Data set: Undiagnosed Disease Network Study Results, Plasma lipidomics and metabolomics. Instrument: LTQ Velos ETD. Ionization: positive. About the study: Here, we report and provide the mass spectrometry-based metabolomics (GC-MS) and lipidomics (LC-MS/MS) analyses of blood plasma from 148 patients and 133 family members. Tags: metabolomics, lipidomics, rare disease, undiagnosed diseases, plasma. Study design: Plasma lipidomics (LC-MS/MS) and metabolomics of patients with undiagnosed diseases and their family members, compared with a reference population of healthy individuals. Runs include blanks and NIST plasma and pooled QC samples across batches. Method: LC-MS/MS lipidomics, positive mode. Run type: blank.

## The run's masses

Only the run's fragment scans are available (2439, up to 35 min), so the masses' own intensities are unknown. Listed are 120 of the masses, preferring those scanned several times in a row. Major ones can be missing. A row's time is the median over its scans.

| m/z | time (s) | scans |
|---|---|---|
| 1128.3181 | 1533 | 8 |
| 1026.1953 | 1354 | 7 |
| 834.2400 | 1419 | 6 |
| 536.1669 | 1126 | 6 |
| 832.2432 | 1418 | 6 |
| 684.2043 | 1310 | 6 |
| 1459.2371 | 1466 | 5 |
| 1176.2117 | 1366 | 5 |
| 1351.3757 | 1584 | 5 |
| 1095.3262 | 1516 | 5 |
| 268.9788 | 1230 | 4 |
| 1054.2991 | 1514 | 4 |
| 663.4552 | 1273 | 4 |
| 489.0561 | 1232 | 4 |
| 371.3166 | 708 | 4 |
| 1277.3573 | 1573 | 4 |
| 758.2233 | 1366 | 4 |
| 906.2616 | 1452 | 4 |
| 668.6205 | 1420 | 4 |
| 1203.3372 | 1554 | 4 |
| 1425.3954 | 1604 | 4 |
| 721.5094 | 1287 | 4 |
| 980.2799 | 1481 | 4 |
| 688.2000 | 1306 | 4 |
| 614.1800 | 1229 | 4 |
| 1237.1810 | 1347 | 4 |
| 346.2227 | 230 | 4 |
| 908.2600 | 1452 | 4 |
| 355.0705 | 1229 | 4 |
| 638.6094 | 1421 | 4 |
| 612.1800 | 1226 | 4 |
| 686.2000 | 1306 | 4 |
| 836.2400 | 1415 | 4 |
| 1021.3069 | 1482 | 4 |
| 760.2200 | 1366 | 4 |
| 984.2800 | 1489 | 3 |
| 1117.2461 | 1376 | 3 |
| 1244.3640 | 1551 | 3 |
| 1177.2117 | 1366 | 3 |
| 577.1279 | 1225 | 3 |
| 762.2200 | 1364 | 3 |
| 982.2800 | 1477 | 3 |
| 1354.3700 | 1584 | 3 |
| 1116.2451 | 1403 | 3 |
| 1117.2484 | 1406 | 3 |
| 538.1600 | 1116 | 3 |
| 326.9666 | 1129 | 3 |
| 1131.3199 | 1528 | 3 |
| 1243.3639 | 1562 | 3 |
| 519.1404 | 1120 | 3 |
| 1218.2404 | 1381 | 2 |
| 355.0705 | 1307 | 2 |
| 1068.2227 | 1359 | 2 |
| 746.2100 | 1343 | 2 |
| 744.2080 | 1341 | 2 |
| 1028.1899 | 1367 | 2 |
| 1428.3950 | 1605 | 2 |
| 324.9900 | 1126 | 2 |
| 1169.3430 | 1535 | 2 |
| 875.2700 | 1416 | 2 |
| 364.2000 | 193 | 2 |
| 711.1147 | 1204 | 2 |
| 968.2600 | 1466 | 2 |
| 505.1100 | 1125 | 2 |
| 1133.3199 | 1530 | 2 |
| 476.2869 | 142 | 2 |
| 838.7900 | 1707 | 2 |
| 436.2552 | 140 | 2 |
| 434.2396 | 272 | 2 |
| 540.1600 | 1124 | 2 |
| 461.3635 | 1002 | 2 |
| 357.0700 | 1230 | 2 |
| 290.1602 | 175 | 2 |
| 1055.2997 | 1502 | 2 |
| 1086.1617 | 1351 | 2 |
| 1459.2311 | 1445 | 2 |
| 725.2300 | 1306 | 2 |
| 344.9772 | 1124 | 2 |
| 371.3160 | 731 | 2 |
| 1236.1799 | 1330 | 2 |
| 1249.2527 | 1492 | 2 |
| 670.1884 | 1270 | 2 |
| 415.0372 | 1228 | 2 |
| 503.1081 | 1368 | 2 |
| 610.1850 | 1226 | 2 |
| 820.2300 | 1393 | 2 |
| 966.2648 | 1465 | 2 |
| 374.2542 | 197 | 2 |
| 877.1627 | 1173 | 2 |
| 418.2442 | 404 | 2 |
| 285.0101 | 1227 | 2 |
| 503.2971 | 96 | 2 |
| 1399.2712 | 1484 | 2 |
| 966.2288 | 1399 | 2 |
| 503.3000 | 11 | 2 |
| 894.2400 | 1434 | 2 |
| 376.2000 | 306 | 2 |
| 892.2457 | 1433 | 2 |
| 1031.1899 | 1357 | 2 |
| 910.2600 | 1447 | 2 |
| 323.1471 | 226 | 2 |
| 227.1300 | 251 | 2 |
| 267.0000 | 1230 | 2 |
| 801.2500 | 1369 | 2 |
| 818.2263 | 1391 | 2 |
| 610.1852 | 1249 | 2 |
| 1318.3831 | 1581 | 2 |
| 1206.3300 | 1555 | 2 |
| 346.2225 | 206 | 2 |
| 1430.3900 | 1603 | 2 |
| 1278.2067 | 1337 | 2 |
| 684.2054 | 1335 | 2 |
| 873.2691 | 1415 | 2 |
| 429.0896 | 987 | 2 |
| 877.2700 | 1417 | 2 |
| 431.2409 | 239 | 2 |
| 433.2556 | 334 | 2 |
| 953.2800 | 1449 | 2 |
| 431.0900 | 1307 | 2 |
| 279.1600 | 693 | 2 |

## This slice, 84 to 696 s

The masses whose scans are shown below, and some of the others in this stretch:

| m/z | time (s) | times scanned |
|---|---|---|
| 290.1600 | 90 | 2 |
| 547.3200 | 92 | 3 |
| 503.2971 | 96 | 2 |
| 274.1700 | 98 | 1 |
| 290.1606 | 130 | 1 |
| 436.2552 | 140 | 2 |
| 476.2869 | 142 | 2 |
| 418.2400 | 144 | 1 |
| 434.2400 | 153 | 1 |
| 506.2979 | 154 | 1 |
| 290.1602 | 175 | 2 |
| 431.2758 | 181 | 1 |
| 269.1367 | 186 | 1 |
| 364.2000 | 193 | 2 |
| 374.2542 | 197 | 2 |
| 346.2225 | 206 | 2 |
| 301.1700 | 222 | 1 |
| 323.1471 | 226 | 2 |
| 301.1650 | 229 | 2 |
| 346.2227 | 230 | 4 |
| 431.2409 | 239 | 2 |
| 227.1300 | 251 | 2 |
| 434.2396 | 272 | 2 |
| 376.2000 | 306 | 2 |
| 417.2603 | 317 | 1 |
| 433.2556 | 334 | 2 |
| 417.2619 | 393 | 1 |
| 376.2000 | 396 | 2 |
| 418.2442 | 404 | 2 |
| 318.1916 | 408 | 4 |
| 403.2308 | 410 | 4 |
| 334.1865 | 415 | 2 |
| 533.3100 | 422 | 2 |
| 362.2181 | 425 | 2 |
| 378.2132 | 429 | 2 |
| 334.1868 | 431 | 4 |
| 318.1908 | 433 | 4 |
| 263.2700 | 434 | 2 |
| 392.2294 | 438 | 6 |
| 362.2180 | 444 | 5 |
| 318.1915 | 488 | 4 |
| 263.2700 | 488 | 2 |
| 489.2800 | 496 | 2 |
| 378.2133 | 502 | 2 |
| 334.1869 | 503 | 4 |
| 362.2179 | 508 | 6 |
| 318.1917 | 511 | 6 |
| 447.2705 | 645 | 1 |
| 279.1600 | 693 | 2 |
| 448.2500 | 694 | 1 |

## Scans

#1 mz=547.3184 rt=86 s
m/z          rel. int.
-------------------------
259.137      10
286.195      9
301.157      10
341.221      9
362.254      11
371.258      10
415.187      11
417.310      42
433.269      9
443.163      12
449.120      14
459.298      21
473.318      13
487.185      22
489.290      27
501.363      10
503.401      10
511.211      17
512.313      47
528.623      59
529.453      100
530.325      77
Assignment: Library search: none. No confident formula. Neutral losses: C2H2O3 to 473.318.

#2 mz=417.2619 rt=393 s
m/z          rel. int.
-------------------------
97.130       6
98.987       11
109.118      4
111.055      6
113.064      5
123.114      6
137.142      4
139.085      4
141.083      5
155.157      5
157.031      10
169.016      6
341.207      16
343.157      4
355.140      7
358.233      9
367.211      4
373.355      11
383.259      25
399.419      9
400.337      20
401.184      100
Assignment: Tentative composition C18H42O8P+. This ion alone may not settle the call. Much of the strong signal is not assigned to this ion.

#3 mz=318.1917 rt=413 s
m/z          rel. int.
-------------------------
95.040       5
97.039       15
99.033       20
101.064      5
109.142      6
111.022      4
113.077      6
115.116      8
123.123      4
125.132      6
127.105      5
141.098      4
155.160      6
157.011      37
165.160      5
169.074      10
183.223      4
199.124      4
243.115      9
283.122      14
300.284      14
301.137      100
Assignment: Composition C15H28NO6+; not identified further. This scan alone may not settle the call. Much of the strong signal is not assigned to this ion.

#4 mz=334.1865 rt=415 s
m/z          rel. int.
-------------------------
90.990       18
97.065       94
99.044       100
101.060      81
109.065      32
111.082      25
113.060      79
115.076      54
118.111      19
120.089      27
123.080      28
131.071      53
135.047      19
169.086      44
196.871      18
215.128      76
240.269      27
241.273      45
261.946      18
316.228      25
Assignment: Likely formula C15H24O7 ([M+NH4]+, ion C15H28NO7+). This scan alone may not settle the call. Estimated probability 0.73.
Assigned peaks: 97.065 C6H9O+ | 99.044 C5H7O2+ | 101.060 C5H9O2+ | 109.065 C7H9O+ | 111.082 C7H11O+ | 113.060 C6H9O2+ | 115.076 C6H11O2+ | 123.080 C8H11O+ | 131.071 C6H11O3+ | 169.086 C9H13O3+ | 215.128 C11H19O4+

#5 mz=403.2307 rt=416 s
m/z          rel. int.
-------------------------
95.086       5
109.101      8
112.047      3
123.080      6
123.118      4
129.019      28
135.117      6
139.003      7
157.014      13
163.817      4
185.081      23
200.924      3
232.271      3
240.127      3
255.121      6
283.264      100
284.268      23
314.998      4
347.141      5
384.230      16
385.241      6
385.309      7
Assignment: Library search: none. No confident formula. Low-mass fragments fit 135.117 C10H15+, 109.101 C8H13+.

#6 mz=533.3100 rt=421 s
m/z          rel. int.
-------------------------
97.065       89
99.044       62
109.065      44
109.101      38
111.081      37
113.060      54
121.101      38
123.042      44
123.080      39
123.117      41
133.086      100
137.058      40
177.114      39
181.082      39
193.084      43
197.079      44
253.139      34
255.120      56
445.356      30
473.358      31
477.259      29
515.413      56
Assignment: Tentative composition C30H45O8+. Estimated probability 0.51.
Assigned peaks: 97.065 C6H9O+ | 99.044 C5H7O2+ | 109.065 C7H9O+ | 109.101 C8H13+ | 111.081 C7H11O+ | 113.060 C6H9O2+ | 121.101 C9H13+ | 123.080 C8H11O+ | 123.117 C9H15+

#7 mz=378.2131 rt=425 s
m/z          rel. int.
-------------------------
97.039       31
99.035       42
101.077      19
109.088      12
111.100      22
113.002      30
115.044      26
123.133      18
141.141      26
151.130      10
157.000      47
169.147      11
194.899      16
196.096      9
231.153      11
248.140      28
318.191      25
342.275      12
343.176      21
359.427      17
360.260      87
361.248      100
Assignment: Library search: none. No confident formula. Neutral losses: H2O + NH3 to 343.176, C2H4O2 to 318.191. Low-mass fragments fit 97.039 C4H5N2O+.

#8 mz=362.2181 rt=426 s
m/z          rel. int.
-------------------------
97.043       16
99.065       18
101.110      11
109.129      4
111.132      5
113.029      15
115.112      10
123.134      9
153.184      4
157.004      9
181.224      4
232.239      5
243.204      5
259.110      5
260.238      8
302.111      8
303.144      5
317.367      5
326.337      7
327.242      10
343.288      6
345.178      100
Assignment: Composition C17H32NO7+; not identified further. This scan alone may not settle the call.

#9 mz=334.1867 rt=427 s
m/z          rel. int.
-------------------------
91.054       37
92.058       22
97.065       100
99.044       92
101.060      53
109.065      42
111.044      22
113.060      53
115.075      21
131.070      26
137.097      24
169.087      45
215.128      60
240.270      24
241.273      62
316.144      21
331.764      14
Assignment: Likely formula C15H24O7 ([M+NH4]+, ion C15H28NO7+). This scan alone may not settle the call. Estimated probability 0.75.
Assigned peaks: 91.054 C7H7+ | 97.065 C6H9O+ | 99.044 C5H7O2+ | 101.060 C5H9O2+ | 109.065 C7H9O+ | 111.044 C6H7O2+ | 113.060 C6H9O2+ | 115.075 C6H11O2+ | 131.070 C6H11O3+ | 137.097 C9H13O+ | 169.087 C9H13O3+ | 215.128 C11H19O4+

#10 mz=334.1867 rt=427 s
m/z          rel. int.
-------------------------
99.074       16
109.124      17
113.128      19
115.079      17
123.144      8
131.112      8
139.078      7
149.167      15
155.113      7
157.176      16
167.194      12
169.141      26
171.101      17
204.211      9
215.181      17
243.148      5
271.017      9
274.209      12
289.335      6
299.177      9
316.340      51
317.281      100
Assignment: Tentative composition C15H28NO7+. This scan alone may not settle the call.

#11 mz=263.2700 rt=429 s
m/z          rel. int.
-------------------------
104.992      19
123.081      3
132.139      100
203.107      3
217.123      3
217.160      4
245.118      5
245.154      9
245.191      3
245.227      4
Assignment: Tentative composition C14H35N2O2+. Estimated probability 0.74.
Assigned peaks: 132.139 C7H18NO+

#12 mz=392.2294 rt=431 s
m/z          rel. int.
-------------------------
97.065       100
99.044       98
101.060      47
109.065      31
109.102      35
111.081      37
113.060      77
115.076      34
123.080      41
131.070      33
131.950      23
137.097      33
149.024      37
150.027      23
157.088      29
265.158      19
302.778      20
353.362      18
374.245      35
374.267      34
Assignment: Tentative composition C18H34NO8+. Estimated probability 0.64.
Assigned peaks: 97.065 C6H9O+ | 99.044 C5H7O2+ | 101.060 C5H9O2+ | 109.065 C7H9O+ | 109.102 C8H13+ | 111.081 C7H11O+ | 113.060 C6H9O2+ | 115.076 C6H11O2+ | 123.080 C8H11O+ | 131.070 C6H11O3+ | 137.097 C9H13O+ | 149.024 C8H5O3+ | 157.088 C11H11N+•

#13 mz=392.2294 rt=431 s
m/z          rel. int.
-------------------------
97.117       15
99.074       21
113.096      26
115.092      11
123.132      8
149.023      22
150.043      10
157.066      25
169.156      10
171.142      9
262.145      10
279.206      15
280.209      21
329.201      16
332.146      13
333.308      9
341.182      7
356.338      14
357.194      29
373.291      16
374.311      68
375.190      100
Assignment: Tentative composition C18H34NO8+. This scan alone may not settle the call.

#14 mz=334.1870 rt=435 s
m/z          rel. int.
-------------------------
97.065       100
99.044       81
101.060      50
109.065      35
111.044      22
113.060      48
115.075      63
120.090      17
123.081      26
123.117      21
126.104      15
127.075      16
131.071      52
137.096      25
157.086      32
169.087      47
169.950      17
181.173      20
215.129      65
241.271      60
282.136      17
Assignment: Likely formula C15H24O7 ([M+NH4]+, ion C15H28NO7+). This scan alone may not settle the call. Estimated probability 0.75.
Assigned peaks: 97.065 C6H9O+ | 99.044 C5H7O2+ | 101.060 C5H9O2+ | 109.065 C7H9O+ | 111.044 C6H7O2+ | 113.060 C6H9O2+ | 115.075 C6H11O2+ | 123.081 C8H11O+ | 123.117 C9H15+ | 127.075 C7H11O2+ | 131.071 C6H11O3+ | 137.096 C9H13O+ | 157.086 C8H13O3+ | 169.087 C9H13O3+ | 215.129 C11H19O4+

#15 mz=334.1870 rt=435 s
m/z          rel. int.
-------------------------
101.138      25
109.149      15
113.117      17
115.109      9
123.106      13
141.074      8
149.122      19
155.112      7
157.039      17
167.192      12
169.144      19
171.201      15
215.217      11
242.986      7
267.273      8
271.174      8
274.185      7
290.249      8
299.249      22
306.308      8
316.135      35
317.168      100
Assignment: Composition C15H28NO7+; not identified further. This scan alone may not settle the call.

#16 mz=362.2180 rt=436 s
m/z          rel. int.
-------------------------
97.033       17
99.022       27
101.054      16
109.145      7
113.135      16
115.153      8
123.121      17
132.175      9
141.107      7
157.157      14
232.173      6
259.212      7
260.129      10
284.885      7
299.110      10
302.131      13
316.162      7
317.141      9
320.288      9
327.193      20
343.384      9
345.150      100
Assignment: Composition C17H32NO7+; not identified further. This scan alone may not settle the call. Much of the strong signal is not assigned to this ion.

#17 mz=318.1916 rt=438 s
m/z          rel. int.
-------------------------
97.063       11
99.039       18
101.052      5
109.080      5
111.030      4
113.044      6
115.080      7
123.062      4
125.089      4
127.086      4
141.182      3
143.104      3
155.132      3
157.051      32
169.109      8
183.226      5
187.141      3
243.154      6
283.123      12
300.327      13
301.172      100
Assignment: Composition C15H28NO6+; not identified further. This scan alone may not settle the call. Much of the strong signal is not assigned to this ion.

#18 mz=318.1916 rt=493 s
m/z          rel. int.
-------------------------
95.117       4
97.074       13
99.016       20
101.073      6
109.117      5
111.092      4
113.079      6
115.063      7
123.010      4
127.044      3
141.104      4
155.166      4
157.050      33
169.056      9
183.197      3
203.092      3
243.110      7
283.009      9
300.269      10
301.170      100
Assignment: Composition C15H28NO6+; not identified further. This scan alone may not settle the call. Much of the strong signal is not assigned to this ion.

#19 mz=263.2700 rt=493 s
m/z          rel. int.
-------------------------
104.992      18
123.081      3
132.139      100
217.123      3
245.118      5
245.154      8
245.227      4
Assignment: Tentative composition C14H35N2O2+. Estimated probability 0.74.
Assigned peaks: 132.139 C7H18NO+

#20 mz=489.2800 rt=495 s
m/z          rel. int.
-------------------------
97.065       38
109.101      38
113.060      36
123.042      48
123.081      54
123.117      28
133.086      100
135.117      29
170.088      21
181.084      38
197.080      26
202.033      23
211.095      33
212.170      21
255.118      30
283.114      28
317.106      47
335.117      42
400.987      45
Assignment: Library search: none. No confident formula. Low-mass fragments fit 135.117 C10H15+, 133.086 C6H13O3+, 123.117 C9H15+, 123.081 C8H11O+, 113.060 C6H9O2+, 109.101 C8H13+, 97.065 C6H9O+. Commonly read as 133.086 (polyethylene glycol unit), though other structures fit.

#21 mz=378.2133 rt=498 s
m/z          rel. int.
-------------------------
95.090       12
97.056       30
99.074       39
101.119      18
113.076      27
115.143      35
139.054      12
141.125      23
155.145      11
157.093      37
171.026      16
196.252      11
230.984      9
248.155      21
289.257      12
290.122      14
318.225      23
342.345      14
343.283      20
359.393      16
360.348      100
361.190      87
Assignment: Tentative composition C17H32NO8+. This scan alone may not settle the call.

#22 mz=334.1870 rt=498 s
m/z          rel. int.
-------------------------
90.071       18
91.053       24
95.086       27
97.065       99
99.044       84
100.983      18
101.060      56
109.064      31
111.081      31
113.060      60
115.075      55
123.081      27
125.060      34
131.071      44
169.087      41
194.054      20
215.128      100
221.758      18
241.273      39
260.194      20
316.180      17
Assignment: Tentative composition C15H28NO7+. This spectrum alone may not be enough to confirm it. Estimated probability 0.81.
Assigned peaks: 95.086 C7H11+ | 97.065 C6H9O+ | 99.044 C5H7O2+ | 101.060 C5H9O2+ | 109.064 C7H9O+ | 111.081 C7H11O+ | 113.060 C6H9O2+ | 115.075 C6H11O2+ | 123.081 C8H11O+ | 125.060 C7H9O2+ | 131.071 C6H11O3+ | 169.087 C9H13O3+ | 215.128 C11H19O4+

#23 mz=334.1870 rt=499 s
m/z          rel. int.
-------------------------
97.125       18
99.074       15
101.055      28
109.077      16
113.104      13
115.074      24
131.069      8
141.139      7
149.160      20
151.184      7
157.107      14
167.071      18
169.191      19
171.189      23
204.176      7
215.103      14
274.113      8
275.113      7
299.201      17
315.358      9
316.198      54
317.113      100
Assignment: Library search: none. No confident formula. Low-mass fragments fit 141.139 C8H17N2+, 109.077 C6H9N2+.

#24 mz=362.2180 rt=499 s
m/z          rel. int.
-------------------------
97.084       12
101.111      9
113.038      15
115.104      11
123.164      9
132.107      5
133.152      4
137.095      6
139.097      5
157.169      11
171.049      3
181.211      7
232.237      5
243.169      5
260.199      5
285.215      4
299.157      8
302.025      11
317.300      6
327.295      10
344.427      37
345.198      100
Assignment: Composition C17H32NO7+; not identified further. This scan alone may not settle the call. Much of the strong signal is not assigned to this ion.

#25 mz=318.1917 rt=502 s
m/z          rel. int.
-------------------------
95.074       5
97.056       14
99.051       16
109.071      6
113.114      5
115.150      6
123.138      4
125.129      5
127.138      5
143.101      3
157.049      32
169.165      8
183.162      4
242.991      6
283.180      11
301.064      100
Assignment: Composition C15H28NO6+; not identified further. This scan alone may not settle the call. Much of the strong signal is not assigned to this ion.

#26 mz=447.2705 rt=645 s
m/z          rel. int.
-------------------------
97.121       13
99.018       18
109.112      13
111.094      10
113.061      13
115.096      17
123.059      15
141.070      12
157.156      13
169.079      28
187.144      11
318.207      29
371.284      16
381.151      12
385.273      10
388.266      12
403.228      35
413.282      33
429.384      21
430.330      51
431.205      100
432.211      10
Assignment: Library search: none. No confident formula. Neutral losses: H2S to 413.282. Low-mass fragments fit 141.070 C11H9+, 99.018 C3H3N2O2+.

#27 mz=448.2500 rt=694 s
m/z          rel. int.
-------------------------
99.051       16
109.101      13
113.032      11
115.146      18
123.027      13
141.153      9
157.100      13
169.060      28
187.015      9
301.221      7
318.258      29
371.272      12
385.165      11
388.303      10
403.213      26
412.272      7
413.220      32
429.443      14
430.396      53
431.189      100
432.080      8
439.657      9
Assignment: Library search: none. No confident formula. Low-mass fragments fit 109.101 C8H13+.

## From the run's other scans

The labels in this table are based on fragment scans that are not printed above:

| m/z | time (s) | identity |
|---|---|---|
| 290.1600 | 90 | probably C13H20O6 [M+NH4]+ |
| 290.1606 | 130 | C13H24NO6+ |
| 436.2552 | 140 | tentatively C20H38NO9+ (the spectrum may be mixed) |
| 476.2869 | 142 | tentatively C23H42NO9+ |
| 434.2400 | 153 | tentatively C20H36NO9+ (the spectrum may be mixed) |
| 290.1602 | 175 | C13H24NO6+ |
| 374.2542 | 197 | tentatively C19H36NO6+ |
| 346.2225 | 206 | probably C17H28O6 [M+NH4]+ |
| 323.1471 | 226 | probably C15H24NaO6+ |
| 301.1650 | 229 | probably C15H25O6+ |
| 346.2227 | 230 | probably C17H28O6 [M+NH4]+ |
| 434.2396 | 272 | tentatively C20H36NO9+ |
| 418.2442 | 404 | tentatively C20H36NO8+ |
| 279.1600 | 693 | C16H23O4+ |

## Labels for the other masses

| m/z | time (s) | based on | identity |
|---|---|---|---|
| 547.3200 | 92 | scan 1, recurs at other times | unknown (perhaps background, or a peak's tail) |
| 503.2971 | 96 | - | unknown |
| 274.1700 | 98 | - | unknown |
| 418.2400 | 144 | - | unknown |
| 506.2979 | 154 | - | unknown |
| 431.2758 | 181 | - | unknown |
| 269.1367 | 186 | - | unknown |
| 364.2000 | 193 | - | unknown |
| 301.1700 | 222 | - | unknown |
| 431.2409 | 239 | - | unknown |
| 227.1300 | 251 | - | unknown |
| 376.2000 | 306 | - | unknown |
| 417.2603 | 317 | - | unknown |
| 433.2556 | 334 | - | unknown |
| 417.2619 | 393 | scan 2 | tentatively C18H42O8P+ (the spectrum may be mixed) |
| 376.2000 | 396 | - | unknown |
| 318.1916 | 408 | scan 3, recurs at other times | probably C15H28NO6+ (the spectrum may be mixed) (perhaps background, or a peak's tail) |
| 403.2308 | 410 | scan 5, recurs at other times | unknown (perhaps background, or a peak's tail) |
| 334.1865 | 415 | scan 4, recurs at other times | probably C15H24O7 [M+NH4]+ (perhaps background, or a peak's tail) |
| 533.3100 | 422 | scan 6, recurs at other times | tentatively C30H45O8+ (perhaps background, or a peak's tail) |
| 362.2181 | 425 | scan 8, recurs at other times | probably C17H32NO7+ (perhaps background, or a peak's tail) |
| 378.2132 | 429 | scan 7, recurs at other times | unknown (perhaps background, or a peak's tail) |
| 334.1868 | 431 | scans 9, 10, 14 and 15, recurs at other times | probably C15H24O7 [M+NH4]+ (perhaps background, or a peak's tail) |
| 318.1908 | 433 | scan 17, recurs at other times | probably C15H28NO6+ (the spectrum may be mixed) (perhaps background, or a peak's tail) |
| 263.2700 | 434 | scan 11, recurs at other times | tentatively C14H35N2O2+ (perhaps background, or a peak's tail) |
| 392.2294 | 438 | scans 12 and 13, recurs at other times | tentatively C18H34NO8+ (perhaps background, or a peak's tail) |
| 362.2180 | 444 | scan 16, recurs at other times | probably C17H32NO7+ (the spectrum may be mixed) (perhaps background, or a peak's tail) |
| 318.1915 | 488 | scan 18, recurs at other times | probably C15H28NO6+ (the spectrum may be mixed) (perhaps background, or a peak's tail) |
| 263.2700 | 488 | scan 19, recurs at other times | tentatively C14H35N2O2+ (perhaps background, or a peak's tail) |
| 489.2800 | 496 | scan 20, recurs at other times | unknown (perhaps background, or a peak's tail) |
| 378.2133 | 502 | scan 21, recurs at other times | tentatively C17H32NO8+ (perhaps background, or a peak's tail) |
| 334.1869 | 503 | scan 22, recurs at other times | tentatively C15H28NO7+ (perhaps background, or a peak's tail) |
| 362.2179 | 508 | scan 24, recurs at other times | probably C17H32NO7+ (the spectrum may be mixed) (perhaps background, or a peak's tail) |
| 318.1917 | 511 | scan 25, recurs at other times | probably C15H28NO6+ (the spectrum may be mixed) (perhaps background, or a peak's tail) |
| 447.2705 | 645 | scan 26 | unknown |
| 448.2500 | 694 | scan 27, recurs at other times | unknown (perhaps background, or a peak's tail) |